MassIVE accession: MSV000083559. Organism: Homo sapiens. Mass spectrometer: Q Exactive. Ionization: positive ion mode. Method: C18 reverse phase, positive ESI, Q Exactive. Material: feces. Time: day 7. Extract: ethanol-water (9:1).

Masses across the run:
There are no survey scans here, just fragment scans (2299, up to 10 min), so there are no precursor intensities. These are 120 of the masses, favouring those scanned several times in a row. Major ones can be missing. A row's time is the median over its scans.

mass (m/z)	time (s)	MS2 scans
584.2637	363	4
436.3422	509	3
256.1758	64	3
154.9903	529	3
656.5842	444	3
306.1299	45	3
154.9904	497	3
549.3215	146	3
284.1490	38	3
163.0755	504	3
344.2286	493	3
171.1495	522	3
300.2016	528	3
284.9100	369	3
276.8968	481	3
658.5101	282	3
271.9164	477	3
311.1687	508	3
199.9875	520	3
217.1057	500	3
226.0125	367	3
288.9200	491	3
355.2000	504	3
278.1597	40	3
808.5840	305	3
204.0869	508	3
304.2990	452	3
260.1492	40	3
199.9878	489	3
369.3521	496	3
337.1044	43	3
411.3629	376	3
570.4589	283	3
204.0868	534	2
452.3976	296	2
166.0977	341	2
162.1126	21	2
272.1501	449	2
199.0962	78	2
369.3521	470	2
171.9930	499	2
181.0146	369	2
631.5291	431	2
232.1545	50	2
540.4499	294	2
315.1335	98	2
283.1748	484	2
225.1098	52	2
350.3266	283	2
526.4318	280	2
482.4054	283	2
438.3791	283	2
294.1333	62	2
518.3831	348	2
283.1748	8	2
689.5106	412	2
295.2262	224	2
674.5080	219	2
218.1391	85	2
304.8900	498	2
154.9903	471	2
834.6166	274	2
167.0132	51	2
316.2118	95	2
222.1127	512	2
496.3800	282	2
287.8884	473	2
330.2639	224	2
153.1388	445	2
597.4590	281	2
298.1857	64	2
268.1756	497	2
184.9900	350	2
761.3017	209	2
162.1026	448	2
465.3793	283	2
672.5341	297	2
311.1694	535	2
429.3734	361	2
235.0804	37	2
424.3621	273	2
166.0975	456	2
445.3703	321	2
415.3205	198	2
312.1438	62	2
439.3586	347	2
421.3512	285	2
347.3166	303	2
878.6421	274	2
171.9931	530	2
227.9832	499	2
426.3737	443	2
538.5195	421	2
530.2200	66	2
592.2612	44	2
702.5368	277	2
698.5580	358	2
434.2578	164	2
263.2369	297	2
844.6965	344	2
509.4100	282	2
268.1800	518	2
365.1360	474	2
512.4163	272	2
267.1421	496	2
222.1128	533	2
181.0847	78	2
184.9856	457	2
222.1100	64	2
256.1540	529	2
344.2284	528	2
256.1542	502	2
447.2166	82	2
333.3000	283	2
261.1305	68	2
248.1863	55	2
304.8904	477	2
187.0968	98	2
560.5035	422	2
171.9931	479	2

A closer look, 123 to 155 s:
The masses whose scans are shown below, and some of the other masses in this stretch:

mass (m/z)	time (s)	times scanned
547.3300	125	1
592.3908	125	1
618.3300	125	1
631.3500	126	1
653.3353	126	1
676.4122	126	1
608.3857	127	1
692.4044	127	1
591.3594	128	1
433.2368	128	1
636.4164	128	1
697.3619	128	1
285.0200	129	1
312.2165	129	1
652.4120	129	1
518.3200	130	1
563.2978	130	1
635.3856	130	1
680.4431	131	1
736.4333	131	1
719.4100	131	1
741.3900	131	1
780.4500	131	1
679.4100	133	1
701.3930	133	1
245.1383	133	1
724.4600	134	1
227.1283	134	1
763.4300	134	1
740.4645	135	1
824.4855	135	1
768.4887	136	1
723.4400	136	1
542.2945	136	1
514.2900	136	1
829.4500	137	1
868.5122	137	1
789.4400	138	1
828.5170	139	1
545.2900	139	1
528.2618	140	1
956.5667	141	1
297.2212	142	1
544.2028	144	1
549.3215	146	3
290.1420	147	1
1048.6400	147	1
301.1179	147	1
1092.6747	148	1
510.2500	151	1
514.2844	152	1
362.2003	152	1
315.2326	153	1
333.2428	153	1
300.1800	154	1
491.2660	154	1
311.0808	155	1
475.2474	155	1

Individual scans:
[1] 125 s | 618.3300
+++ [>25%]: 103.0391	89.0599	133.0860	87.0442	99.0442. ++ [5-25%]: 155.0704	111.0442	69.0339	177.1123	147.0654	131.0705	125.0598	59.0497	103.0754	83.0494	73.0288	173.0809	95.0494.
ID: Ion C26H52NO15+, likely [M+NH4]+ of C26H48O15; structure open. Class: Furofurans.
Assigned peaks:
  59.0497: C3H7O+
  69.0339: C4H5O+
  73.0288: C3H5O2+
  83.0494: C5H7O+
  87.0442: C4H7O2+
  89.0599: C4H9O2+
  95.0494: C6H7O+
  99.0442: C5H7O2+
  103.0391: C4H7O3+
  103.0754: C5H11O2+
  111.0442: C6H7O2+
  125.0598: C7H9O2+
  131.0705: C6H11O3+
  133.0860: C6H13O3+
  147.0654: C6H11O4+
  155.0704: C8H11O3+
  173.0809: C8H13O4+
  177.1123: C8H17O4+

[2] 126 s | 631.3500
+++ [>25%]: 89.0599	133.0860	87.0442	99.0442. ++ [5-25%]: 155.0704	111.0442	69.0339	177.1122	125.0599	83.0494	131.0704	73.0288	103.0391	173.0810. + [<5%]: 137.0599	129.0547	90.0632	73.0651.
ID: The ion is C28H55O15+.
Assigned peaks:
  69.0339: C4H5O+
  73.0288: C3H5O2+
  83.0494: C5H7O+
  87.0442: C4H7O2+
  89.0599: C4H9O2+
  99.0442: C5H7O2+
  103.0391: C4H7O3+
  111.0442: C6H7O2+
  125.0599: C7H9O2+
  131.0704: C6H11O3+
  133.0860: C6H13O3+
  137.0599: C8H9O2+
  155.0704: C8H11O3+
  173.0810: C8H13O4+
  177.1122: C8H17O4+

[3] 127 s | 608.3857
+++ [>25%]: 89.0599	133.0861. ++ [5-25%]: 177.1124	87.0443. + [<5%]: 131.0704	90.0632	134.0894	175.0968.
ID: C26H54O14, [M+NH4]+: HO-PEG13-OH or an isomer (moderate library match). OCCOCCOCCOCCOCCOCCOCCOCCOCCOCCOCCOCCOCCO.
Assigned peaks:
  87.0443: C4H7O2+
  89.0599: C4H9O2+
  133.0861: C6H13O3+
  177.1124: C8H17O4+

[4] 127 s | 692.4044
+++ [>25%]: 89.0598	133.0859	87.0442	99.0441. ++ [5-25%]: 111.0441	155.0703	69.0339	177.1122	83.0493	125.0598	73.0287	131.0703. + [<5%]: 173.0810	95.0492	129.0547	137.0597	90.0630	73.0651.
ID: Ion C30H62NO16+, likely [M+NH4]+ of C30H58O16; structure open.
Assigned peaks:
  69.0339: C4H5O+
  73.0287: C3H5O2+
  83.0493: C5H7O+
  87.0442: C4H7O2+
  89.0598: C4H9O2+
  99.0441: C5H7O2+
  111.0441: C6H7O2+
  125.0598: C7H9O2+
  131.0703: C6H11O3+
  133.0859: C6H13O3+
  155.0703: C8H11O3+
  173.0810: C8H13O4+
  177.1122: C8H17O4+

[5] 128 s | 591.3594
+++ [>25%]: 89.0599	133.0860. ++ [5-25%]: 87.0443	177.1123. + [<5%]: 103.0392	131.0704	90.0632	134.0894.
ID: Appears at about the same time as scan 3, and the two masses fit one molecule, C26H54O14, as [M+NH4]+ there and [M+H]+ here. HO-PEG13-OH, C26H54O14, [M+H]+, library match (level 2). SMILES OCCOCCOCCOCCOCCOCCOCCOCCOCCOCCOCCOCCOCCO A positional isomer or stereoisomer could give the same spectrum.
Assigned peaks:
  87.0443: C4H7O2+
  89.0599: C4H9O2+
  131.0704: C6H11O3+
  133.0860: C6H13O3+
  177.1123: C8H17O4+

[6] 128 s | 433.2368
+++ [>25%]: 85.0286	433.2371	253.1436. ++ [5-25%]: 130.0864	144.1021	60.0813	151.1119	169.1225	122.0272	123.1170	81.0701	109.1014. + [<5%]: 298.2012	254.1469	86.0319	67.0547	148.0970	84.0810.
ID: Ion C20H37N2O6S+, likely [M+H]+ of C20H36N2O6S; structure open.
Assigned peaks:
  60.0813: C3H10N+
  81.0701: C6H9+
  85.0286: C4H5O2+
  109.1014: C8H13+
  122.0272: C3H8NO2S+
  123.1170: C9H15+
  130.0864: C6H12NO2+
  144.1021: C7H14NO2+
  151.1119: C10H15O+
  169.1225: C10H17O2+
  253.1436: C14H21O4+ loss of C6H16N2O2S
  298.2012: C16H28NO4+ loss of C4H9NO2S
  433.2371: precursor
Structure candidates for C20H36N2O6S [M+H]+, most likely first:
  CCCCCC=CC(CC(=O)OC(CC(=O)[O-])C[N+](C)(C)C)SCC(N)C(=O)O (in silico) 14%
  CCCCCC=CC(CC(=O)OC(CCC(=O)[O-])[N+](C)(C)C)SCC(N)C(=O)O (in silico) 3%
  other 83%

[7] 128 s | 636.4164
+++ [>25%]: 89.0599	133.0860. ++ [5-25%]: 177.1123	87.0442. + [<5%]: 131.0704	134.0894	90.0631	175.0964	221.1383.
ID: Ion C28H62NO14+, likely [M+NH4]+ of C28H58O14; structure open. Class: Organooxygen compounds.
Assigned peaks:
  87.0442: C4H7O2+
  89.0599: C4H9O2+
  131.0704: C6H11O3+
  133.0860: C6H13O3+
  177.1123: C8H17O4+
Structure candidates for C28H58O14 [M+NH4]+, most likely first:
  CCOCCOCCOCCOCCOCCOCCOCCOCCOCCOCCOCCOCCOCCO 19%
  OCCOCCOCCOCCOCCOCCOCCCCOCCOCCOCCOCCOCCOCCO (in silico) 13%
  other 68%

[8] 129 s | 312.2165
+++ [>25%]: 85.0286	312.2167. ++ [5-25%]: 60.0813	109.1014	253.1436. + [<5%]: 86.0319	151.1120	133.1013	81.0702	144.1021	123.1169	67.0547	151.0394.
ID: CAR 10:2, C17H29NO4, [M+H]+; acylcarnitine by its class-specific fragments.
Assigned peaks:
  60.0813: C3H10N+
  85.0286: C4H5O2+
  109.1014: C8H13+
  253.1436: C14H21O4+ loss of C3H9N
  312.2167: precursor

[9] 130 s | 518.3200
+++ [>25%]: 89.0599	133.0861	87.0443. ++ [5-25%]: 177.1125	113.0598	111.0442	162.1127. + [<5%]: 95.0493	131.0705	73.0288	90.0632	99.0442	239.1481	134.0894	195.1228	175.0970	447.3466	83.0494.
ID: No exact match. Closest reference: undecaethylene glycol, OCCOCCOCCOCCOCCOCCOCCOCCOCCOCCOCCO ([M+NH4]+ 520.3328), shifted by -2.0157 (-H2). Ion C22H48NO12+, neutral C22H44O12. The link is tentative.
Assigned peaks:
  87.0443: C4H7O2+
  89.0599: C4H9O2+
  131.0705: C6H11O3+
  133.0861: C6H13O3+
  175.0970: C8H15O4+
  177.1125: C8H17O4+

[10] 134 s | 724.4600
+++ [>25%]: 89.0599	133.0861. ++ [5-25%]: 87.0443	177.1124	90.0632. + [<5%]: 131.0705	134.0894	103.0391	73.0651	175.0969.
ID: Small ions: 89.0599 C4H9O2+, 87.0443 C4H7O2+. Often a marker: 89.0599 (polyethylene glycol unit); isomers are possible. Formula candidates: C39H66NO11+ 0.09.

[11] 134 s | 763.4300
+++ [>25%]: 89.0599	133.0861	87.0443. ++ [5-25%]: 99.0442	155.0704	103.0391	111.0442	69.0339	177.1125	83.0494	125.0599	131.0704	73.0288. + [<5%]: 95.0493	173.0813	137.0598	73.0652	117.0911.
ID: Best ion formula, uncertain: C32H68NaO18+. This ion alone may not settle the call.
Assigned peaks:
  69.0339: C4H5O+
  73.0288: C3H5O2+
  73.0652: C4H9O+
  83.0494: C5H7O+
  87.0443: C4H7O2+
  89.0599: C4H9O2+
  95.0493: C6H7O+
  99.0442: C5H7O2+
  103.0391: C4H7O3+
  111.0442: C6H7O2+
  125.0599: C7H9O2+
  131.0704: C6H11O3+
  133.0861: C6H13O3+
  137.0598: C8H9O2+
  155.0704: C8H11O3+
  173.0813: C8H13O4+
  177.1125: C8H17O4+

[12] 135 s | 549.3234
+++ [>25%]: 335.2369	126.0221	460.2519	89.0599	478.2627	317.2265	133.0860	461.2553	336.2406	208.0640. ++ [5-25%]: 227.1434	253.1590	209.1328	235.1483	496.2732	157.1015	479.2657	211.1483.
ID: Best ion formula, uncertain: C26H49N2O8S+. This ion alone may not settle the call.
Assigned peaks:
  89.0599: C4H9O2+
  126.0221: C2H8NO3S+
  133.0860: C6H13O3+
  157.1015: C12H13+
  208.0640: C7H14NO4S+
  211.1483: C16H19+
  227.1434: C16H19O+
  317.2265: C16H33N2O2S+
  460.2519: C26H38NO4S+
  478.2627: C26H40NO5S+
  496.2732: C26H42NO6S+ loss of 2 H2O + NH3

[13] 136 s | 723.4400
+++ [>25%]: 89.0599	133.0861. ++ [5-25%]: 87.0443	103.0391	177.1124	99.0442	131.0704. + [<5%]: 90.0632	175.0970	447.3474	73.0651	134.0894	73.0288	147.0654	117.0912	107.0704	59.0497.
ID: HO-PEG16-OH, OCCOCCOCCOCCOCCOCCOCCOCCOCCOCCOCCOCCOCCOCCOCCOCCO; C32H66O17, [M+H]+. No standard was run. Class: Organooxygen compounds.
Assigned peaks:
  87.0443: C4H7O2+
  89.0599: C4H9O2+
  99.0442: C5H7O2+
  103.0391: C4H7O3+
  131.0704: C6H11O3+
  133.0861: C6H13O3+
  177.1124: C8H17O4+
Structure candidates for C32H66O17 [M+H]+, most likely first:
  HO-PEG16-OH, OCCOCCOCCOCCOCCOCCOCCOCCOCCOCCOCCOCCOCCOCCOCCOCCO 93%
  other 7%

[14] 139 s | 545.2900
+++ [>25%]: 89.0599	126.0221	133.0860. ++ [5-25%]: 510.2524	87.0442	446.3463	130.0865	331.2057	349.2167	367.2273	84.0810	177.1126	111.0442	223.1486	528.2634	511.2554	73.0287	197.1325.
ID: Ion C26H45N2O8S+, likely [M+NH4]+ of C26H41NO8S; structure open.
Assigned peaks:
  73.0287: C3H5O2+
  84.0810: C5H10N+
  87.0442: C4H7O2+
  89.0599: C4H9O2+
  111.0442: C6H7O2+
  126.0221: C2H8NO3S+
  130.0865: C6H12NO2+
  133.0860: C6H13O3+
  177.1126: C8H17O4+
  197.1325: C15H17+
  510.2524: C26H40NO7S+ loss of H2O + NH3
  528.2634: C26H42NO8S+ loss of NH3
Structure candidates for C26H41NO8S [M+NH4]+, most likely first:
  CC(CCC(=O)NCCS(=O)(=O)O)C1CCC2C3C(=O)CC4CC(O)CC(=O)C4(C)C3CC(O)C12C (in silico) 7%
  CC(CCC(=O)NCCS(=O)(=O)O)C1CCC2C3C(=O)CC4CC(=O)C(O)CC4(C)C3CC(O)C12C (in silico) 4%
  other 89%

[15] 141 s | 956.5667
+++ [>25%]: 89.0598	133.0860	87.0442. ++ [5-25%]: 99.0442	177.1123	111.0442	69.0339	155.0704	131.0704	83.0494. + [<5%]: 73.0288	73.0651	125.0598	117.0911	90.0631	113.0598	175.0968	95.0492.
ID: Best ion formula, uncertain: C42H86NO22+.
Assigned peaks:
  69.0339: C4H5O+
  73.0288: C3H5O2+
  73.0651: C4H9O+
  83.0494: C5H7O+
  87.0442: C4H7O2+
  89.0598: C4H9O2+
  99.0442: C5H7O2+
  111.0442: C6H7O2+
  125.0598: C7H9O2+
  131.0704: C6H11O3+
  133.0860: C6H13O3+
  155.0704: C8H11O3+
  177.1123: C8H17O4+
Structure candidates for C42H82O22 [M+NH4]+, most likely first:
  OCCOCCOCCOCCOCCOCCOCCOCCOCCOC1COC2C(OCCOCCOCCOCCOCCOCCOCCOCCOCCO)COC12 (in silico) 11%
  other 89%

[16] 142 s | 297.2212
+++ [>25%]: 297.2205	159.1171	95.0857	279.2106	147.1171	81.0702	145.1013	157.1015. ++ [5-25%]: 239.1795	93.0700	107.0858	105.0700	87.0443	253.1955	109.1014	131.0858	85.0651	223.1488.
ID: The ion is C21H29O+. Class: Steroids and steroid derivatives.
Assigned peaks:
  81.0702: C6H9+
  85.0651: C5H9O+
  93.0700: C7H9+
  95.0857: C7H11+
  105.0700: C8H9+ loss of C13H20O
  107.0858: C8H11+ loss of C13H18O
  109.1014: C8H13+ loss of C13H16O
  131.0858: C10H11+ loss of C11H18O
  145.1013: C11H13+ loss of C10H16O
  147.1171: C11H15+ loss of C10H14O
  157.1015: C12H13+ loss of C9H16O
  159.1171: C12H15+ loss of C9H14O
  223.1488: C17H19+ loss of C4H10O
  239.1795: C18H23+ loss of C3H6O
  253.1955: C19H25+ loss of C2H4O
  279.2106: C21H27+ loss of H2O
  297.2205: precursor

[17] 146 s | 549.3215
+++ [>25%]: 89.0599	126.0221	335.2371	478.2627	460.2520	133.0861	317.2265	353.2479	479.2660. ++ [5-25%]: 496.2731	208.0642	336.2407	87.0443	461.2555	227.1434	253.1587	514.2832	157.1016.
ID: Best ion formula, uncertain: C26H49N2O8S+. Class: Steroids and steroid derivatives.
Assigned peaks:
  87.0443: C4H7O2+
  89.0599: C4H9O2+
  126.0221: C2H8NO3S+
  133.0861: C6H13O3+
  157.1016: C12H13+
  208.0642: C7H14NO4S+
  227.1434: C16H19O+
  317.2265: C16H33N2O2S+
  460.2520: C26H38NO4S+
  478.2627: C26H40NO5S+
  496.2731: C26H42NO6S+ loss of 2 H2O + NH3
  514.2832: C26H44NO7S+ loss of H2O + NH3
Structure candidates for C26H45NO8S [M+NH4]+, most likely first:
  CC(CCC(=O)NCCS(=O)(=O)O)C1CCC2C3C(O)CC4C(O)C(O)CCC4(C)C3CC(O)C12C 8%
  CC(CCC(=O)NCCS(=O)(=O)O)C1CCC2(O)C3C(O)CC4CC(O)CC(O)C4(C)C3CCC12C 3%
  other 89%

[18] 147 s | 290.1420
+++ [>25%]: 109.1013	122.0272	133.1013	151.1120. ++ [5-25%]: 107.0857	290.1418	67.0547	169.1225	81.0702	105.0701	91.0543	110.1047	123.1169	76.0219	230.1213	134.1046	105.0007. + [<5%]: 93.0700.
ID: Ion C13H24NO4S+, likely [M+H]+ of C13H23NO4S; structure open. Class: Carboxylic acids and derivatives.
Assigned peaks:
  67.0547: C5H7+
  76.0219: C2H6NS+
  81.0702: C6H9+
  91.0543: C7H7+
  93.0700: C7H9+ loss of C6H15NO4S
  105.0007: C3H5O2S+ loss of C10H19NO2
  105.0701: C8H9+
  107.0857: C8H11+ loss of C5H13NO4S
  109.1013: C8H13+ loss of C5H11NO4S
  122.0272: C3H8NO2S+ loss of C10H16O2
  123.1169: C9H15+ loss of C4H9NO4S
  133.1013: C10H13+
  151.1120: C10H15O+ loss of C3H9NO3S
  169.1225: C10H17O2+ loss of C3H7NO2S
  230.1213: C11H20NO2S+ loss of C2H4O2
  290.1418: precursor

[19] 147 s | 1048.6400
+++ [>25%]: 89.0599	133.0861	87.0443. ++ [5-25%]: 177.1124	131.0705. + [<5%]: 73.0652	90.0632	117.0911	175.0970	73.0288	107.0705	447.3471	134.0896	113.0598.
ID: Tentatively OCCOCCOCCOCCOCCOCCOCCOCCOCCOCCOCCOCCOCCOCCOCCOCCOCCOCCOCCOCCOCCOCCOCCO (C46H94O24, [M+NH4]+).
Assigned peaks:
  87.0443: C4H7O2+
  89.0599: C4H9O2+
  131.0705: C6H11O3+
  133.0861: C6H13O3+
  177.1124: C8H17O4+
Structure candidates for C46H94O24 [M+NH4]+, most likely first:
  OCCOCCOCCOCCOCCOCCOCCOCCOCCOCCOCCOCCOCCOCCOCCOCCOCCOCCOCCOCCOCCOCCOCCO 67%
  other 33%

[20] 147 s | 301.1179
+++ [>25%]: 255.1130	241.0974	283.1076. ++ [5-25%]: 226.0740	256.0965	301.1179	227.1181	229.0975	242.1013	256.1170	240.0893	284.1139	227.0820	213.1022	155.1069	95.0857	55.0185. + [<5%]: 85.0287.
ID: Ion C16H17N2O4+, likely [M+H]+ of C16H16N2O4; structure open.
Assigned peaks:
  55.0185: C3H3O+
  85.0287: C4H5O2+
  95.0857: C7H11+
  213.1022: C13H13N2O+ loss of C3H4O3
  226.0740: C13H10N2O2+•
  227.0820: C13H11N2O2+ loss of C3H6O2
  227.1181: C14H15N2O+ loss of C2H2O3
  229.0975: C13H13N2O2+ loss of C3H4O2
  240.0893: C14H12N2O2+•
  241.0974: C14H13N2O2+ loss of C2H4O2
  255.1130: C15H15N2O2+ loss of CH2O2
  256.0965: C15H14NO3+ loss of CH3NO
  283.1076: C16H15N2O3+ loss of H2O
  301.1179: precursor
Structure candidates for C16H16N2O4 [M+H]+, most likely first:
  C=CC1=C(C)C(=CC2=NC(=O)C(CCC(=O)O)=C2C)NC1=O 15%
  other 85%

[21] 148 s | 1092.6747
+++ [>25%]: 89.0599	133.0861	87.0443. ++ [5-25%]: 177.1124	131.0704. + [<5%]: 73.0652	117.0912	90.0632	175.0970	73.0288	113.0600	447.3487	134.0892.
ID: Likely OCCOCCOCCOCCOCCOCCOCCOCCOCCOCCOCCOCCOCCOCCOCCOCCOCCOCCOCCOCCOCCOCCOCCOCCO (C48H98O25, [M+NH4]+).
Assigned peaks:
  73.0652: C4H9O+
  87.0443: C4H7O2+
  89.0599: C4H9O2+
  131.0704: C6H11O3+
  133.0861: C6H13O3+
  177.1124: C8H17O4+
Structure candidates for C48H98O25 [M+NH4]+, most likely first:
  OCCOCCOCCOCCOCCOCCOCCOCCOCCOCCOCCOCCOCCOCCOCCOCCOCCOCCOCCOCCOCCOCCOCCOCCO 71%
  other 29%

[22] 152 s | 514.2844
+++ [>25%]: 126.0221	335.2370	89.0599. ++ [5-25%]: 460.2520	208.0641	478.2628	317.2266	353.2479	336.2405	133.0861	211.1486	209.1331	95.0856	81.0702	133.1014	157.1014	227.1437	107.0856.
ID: Ion C26H44NO7S+, likely [M+H]+ of C26H43NO7S; structure open. Class: Steroids and steroid derivatives.
Assigned peaks:
  81.0702: C6H9+
  95.0856: C7H11+
  107.0856: C8H11+
  126.0221: C2H8NO3S+
  133.1014: C10H13+
  157.1014: C12H13+
  208.0641: C7H14NO4S+
  209.1331: C16H17+
  211.1486: C16H19+
  227.1437: C16H19O+
  317.2266: C24H29+
  335.2370: C24H31O+
  353.2479: C24H33O2+
  460.2520: C26H38NO4S+ loss of 3 H2O
  478.2628: C26H40NO5S+ loss of 2 H2O

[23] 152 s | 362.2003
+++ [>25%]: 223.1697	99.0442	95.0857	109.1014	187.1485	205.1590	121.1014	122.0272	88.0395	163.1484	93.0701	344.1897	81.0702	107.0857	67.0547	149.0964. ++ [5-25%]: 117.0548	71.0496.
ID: Ion C17H32NO5S+, likely [M+H]+ of C17H31NO5S; structure open.
Assigned peaks:
  67.0547: C5H7+
  71.0496: C4H7O+
  81.0702: C6H9+
  88.0395: C3H6NO2+
  93.0701: C7H9+
  95.0857: C7H11+
  99.0442: C5H7O2+
  107.0857: C8H11+
  109.1014: C8H13+
  117.0548: C5H9O3+
  121.1014: C9H13+
  122.0272: C3H8NO2S+
  149.0964: C10H13O+
  163.1484: C12H19+ loss of C5H13NO5S
  187.1485: C14H19+
  205.1590: C14H21O+
  223.1697: C14H23O2+ loss of C3H9NO3S
  344.1897: C17H30NO4S+ loss of H2O

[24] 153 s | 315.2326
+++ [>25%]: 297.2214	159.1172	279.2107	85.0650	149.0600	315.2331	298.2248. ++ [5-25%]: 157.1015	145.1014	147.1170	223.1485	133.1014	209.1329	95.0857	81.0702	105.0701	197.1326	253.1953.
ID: The ion is C21H31O2+.
Assigned peaks:
  81.0702: C6H9+
  85.0650: C5H9O+
  95.0857: C7H11+
  105.0701: C8H9+
  133.1014: C10H13+ loss of C11H18O2
  145.1014: C11H13+ loss of C10H18O2
  147.1170: C11H15+ loss of C10H16O2
  149.0600: C9H9O2+ loss of C12H22
  157.1015: C12H13+ loss of C9H18O2
  159.1172: C12H15+ loss of C9H16O2
  197.1326: C15H17+ loss of C6H14O2
  253.1953: C19H25+ loss of C2H6O2
  279.2107: C21H27+ loss of 2 H2O
  297.2214: C21H29O+ loss of H2O
  315.2331: precursor

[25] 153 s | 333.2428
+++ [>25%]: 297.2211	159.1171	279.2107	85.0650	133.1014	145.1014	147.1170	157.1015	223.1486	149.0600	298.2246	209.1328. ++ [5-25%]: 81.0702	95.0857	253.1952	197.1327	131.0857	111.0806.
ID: The ion is C21H33O3+. Class: Steroids and steroid derivatives.
Assigned peaks:
  81.0702: C6H9+
  85.0650: C5H9O+
  95.0857: C7H11+
  111.0806: C7H11O+
  131.0857: C10H11+
  133.1014: C10H13+
  145.1014: C11H13+ loss of C10H20O3
  147.1170: C11H15+ loss of C10H18O3
  149.0600: C9H9O2+ loss of C12H24O
  157.1015: C12H13+ loss of C9H20O3
  159.1171: C12H15+ loss of C9H18O3
  253.1952: C19H25+
  279.2107: C21H27+ loss of 3 H2O
  297.2211: C21H29O+ loss of 2 H2O

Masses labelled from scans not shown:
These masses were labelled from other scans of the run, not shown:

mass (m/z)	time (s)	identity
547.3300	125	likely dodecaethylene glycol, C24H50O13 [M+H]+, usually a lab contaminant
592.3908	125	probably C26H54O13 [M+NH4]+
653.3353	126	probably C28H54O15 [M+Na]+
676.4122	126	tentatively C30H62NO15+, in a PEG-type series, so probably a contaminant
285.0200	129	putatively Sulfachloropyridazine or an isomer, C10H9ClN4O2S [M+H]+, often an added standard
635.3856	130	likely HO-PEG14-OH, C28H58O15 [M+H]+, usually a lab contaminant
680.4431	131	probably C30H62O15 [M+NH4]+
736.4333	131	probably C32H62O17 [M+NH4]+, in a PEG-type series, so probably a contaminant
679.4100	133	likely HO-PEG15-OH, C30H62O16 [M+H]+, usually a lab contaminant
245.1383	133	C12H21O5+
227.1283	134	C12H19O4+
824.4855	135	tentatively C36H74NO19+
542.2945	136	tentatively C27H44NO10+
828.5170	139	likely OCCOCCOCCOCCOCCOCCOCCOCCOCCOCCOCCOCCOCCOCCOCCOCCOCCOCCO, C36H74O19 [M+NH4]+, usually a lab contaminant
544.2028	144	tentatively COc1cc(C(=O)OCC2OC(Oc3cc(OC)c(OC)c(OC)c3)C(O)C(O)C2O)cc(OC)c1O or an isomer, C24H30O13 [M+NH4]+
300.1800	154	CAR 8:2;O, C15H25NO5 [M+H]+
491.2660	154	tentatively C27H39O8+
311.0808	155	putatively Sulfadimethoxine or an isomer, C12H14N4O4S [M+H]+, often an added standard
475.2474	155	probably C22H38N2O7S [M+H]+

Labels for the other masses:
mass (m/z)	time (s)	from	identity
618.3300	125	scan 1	probably C26H48O15 [M+NH4]+
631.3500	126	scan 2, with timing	probably [M+H]+ of the molecule that gives 653.3353 (C28H54O15)
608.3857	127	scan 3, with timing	probably [M+NH4]+ of the molecule that gives 591.3594 (putatively HO-PEG13-OH), usually a lab contaminant
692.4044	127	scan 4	probably C30H58O16 [M+NH4]+, in a PEG-type series, so probably a contaminant
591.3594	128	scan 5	putatively HO-PEG13-OH, C26H54O14 [M+H]+, usually a lab contaminant
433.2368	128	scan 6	probably C20H36N2O6S [M+H]+
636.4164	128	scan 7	probably C28H58O14 [M+NH4]+
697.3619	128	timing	probably [M+Na]+ of the molecule that gives 692.4044 (C30H58O16), in a PEG-type series, so probably a contaminant
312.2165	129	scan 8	CAR 10:2, C17H29NO4 [M+H]+
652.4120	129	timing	probably [M+NH4]+ of the molecule that gives 635.3856 (likely HO-PEG14-OH), usually a lab contaminant
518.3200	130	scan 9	probably C22H44O12 [M+NH4]+
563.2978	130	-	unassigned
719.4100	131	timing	probably [M+H]+ of the molecule that gives 736.4333 (C32H62O17), in a PEG-type series, so probably a contaminant
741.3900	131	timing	probably [M+Na]+ of the molecule that gives 736.4333 (C32H62O17), in a PEG-type series, so probably a contaminant
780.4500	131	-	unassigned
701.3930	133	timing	probably [M+Na]+ of the molecule that gives 679.4100 (likely HO-PEG15-OH), usually a lab contaminant
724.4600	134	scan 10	unassigned
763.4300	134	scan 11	tentatively C32H68NaO18+
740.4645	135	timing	probably [M+NH4]+ of the molecule that gives 723.4400 (HO-PEG16-OH), usually a lab contaminant
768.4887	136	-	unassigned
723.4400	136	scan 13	HO-PEG16-OH, C32H66O17 [M+H]+, usually a lab contaminant
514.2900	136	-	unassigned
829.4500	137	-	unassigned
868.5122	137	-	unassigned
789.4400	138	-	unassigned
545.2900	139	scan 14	probably C26H41NO8S [M+NH4]+
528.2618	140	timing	probably [M+H]+ of the molecule that gives 545.2900 (C26H41NO8S)
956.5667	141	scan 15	tentatively C42H86NO22+
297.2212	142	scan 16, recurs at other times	C21H29O+ (perhaps background, or a peak's tail)
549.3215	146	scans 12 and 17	tentatively C26H49N2O8S+
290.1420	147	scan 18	probably C13H23NO4S [M+H]+
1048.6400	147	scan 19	tentatively OCCOCCOCCOCCOCCOCCOCCOCCOCCOCCOCCOCCOCCOCCOCCOCCOCCOCCOCCOCCOCCOCCOCCO, C46H94O24 [M+NH4]+, usually a lab contaminant
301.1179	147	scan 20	probably C16H16N2O4 [M+H]+
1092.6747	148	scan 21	likely OCCOCCOCCOCCOCCOCCOCCOCCOCCOCCOCCOCCOCCOCCOCCOCCOCCOCCOCCOCCOCCOCCOCCOCCO, C48H98O25 [M+NH4]+, usually a lab contaminant
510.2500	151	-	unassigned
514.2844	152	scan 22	probably C26H43NO7S [M+H]+
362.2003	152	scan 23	probably C17H31NO5S [M+H]+
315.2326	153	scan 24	C21H31O2+
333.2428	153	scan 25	C21H33O3+

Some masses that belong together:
- At 126 s, 2 masses probably come from one molecule, C28H54O15: 653.3353 [M+Na]+ and 631.3500 [M+H]+.
- At 127 s, 2 masses probably come from one molecule, C30H58O16, in a PEG-type series, so probably a contaminant: 692.4044 [M+NH4]+ and 697.3619 [M+Na]+.
- At 128 s, 2 masses probably come from one molecule, putatively HO-PEG13-OH (C26H54O14), usually a lab contaminant: 591.3594 [M+H]+ and 608.3857 [M+NH4]+.
- At 130 s, 2 masses probably come from one molecule, likely HO-PEG14-OH (C28H58O15), usually a lab contaminant: 635.3856 [M+H]+ and 652.4120 [M+NH4]+.
- At 131 s, 3 masses probably come from one molecule, C32H62O17, in a PEG-type series, so probably a contaminant: 736.4333 [M+NH4]+, 719.4100 [M+H]+ and 741.3900 [M+Na]+.
- At 133 s, 2 masses probably come from one molecule, likely HO-PEG15-OH (C30H62O16), usually a lab contaminant: 679.4100 [M+H]+ and 701.3930 [M+Na]+.
- At 136 s, 2 masses probably come from one molecule, HO-PEG16-OH (C32H66O17), usually a lab contaminant: 723.4400 [M+H]+ and 740.4645 [M+NH4]+.
- At 139 s, 2 masses probably come from one molecule, C26H41NO8S: 545.2900 [M+NH4]+ and 528.2618 [M+H]+.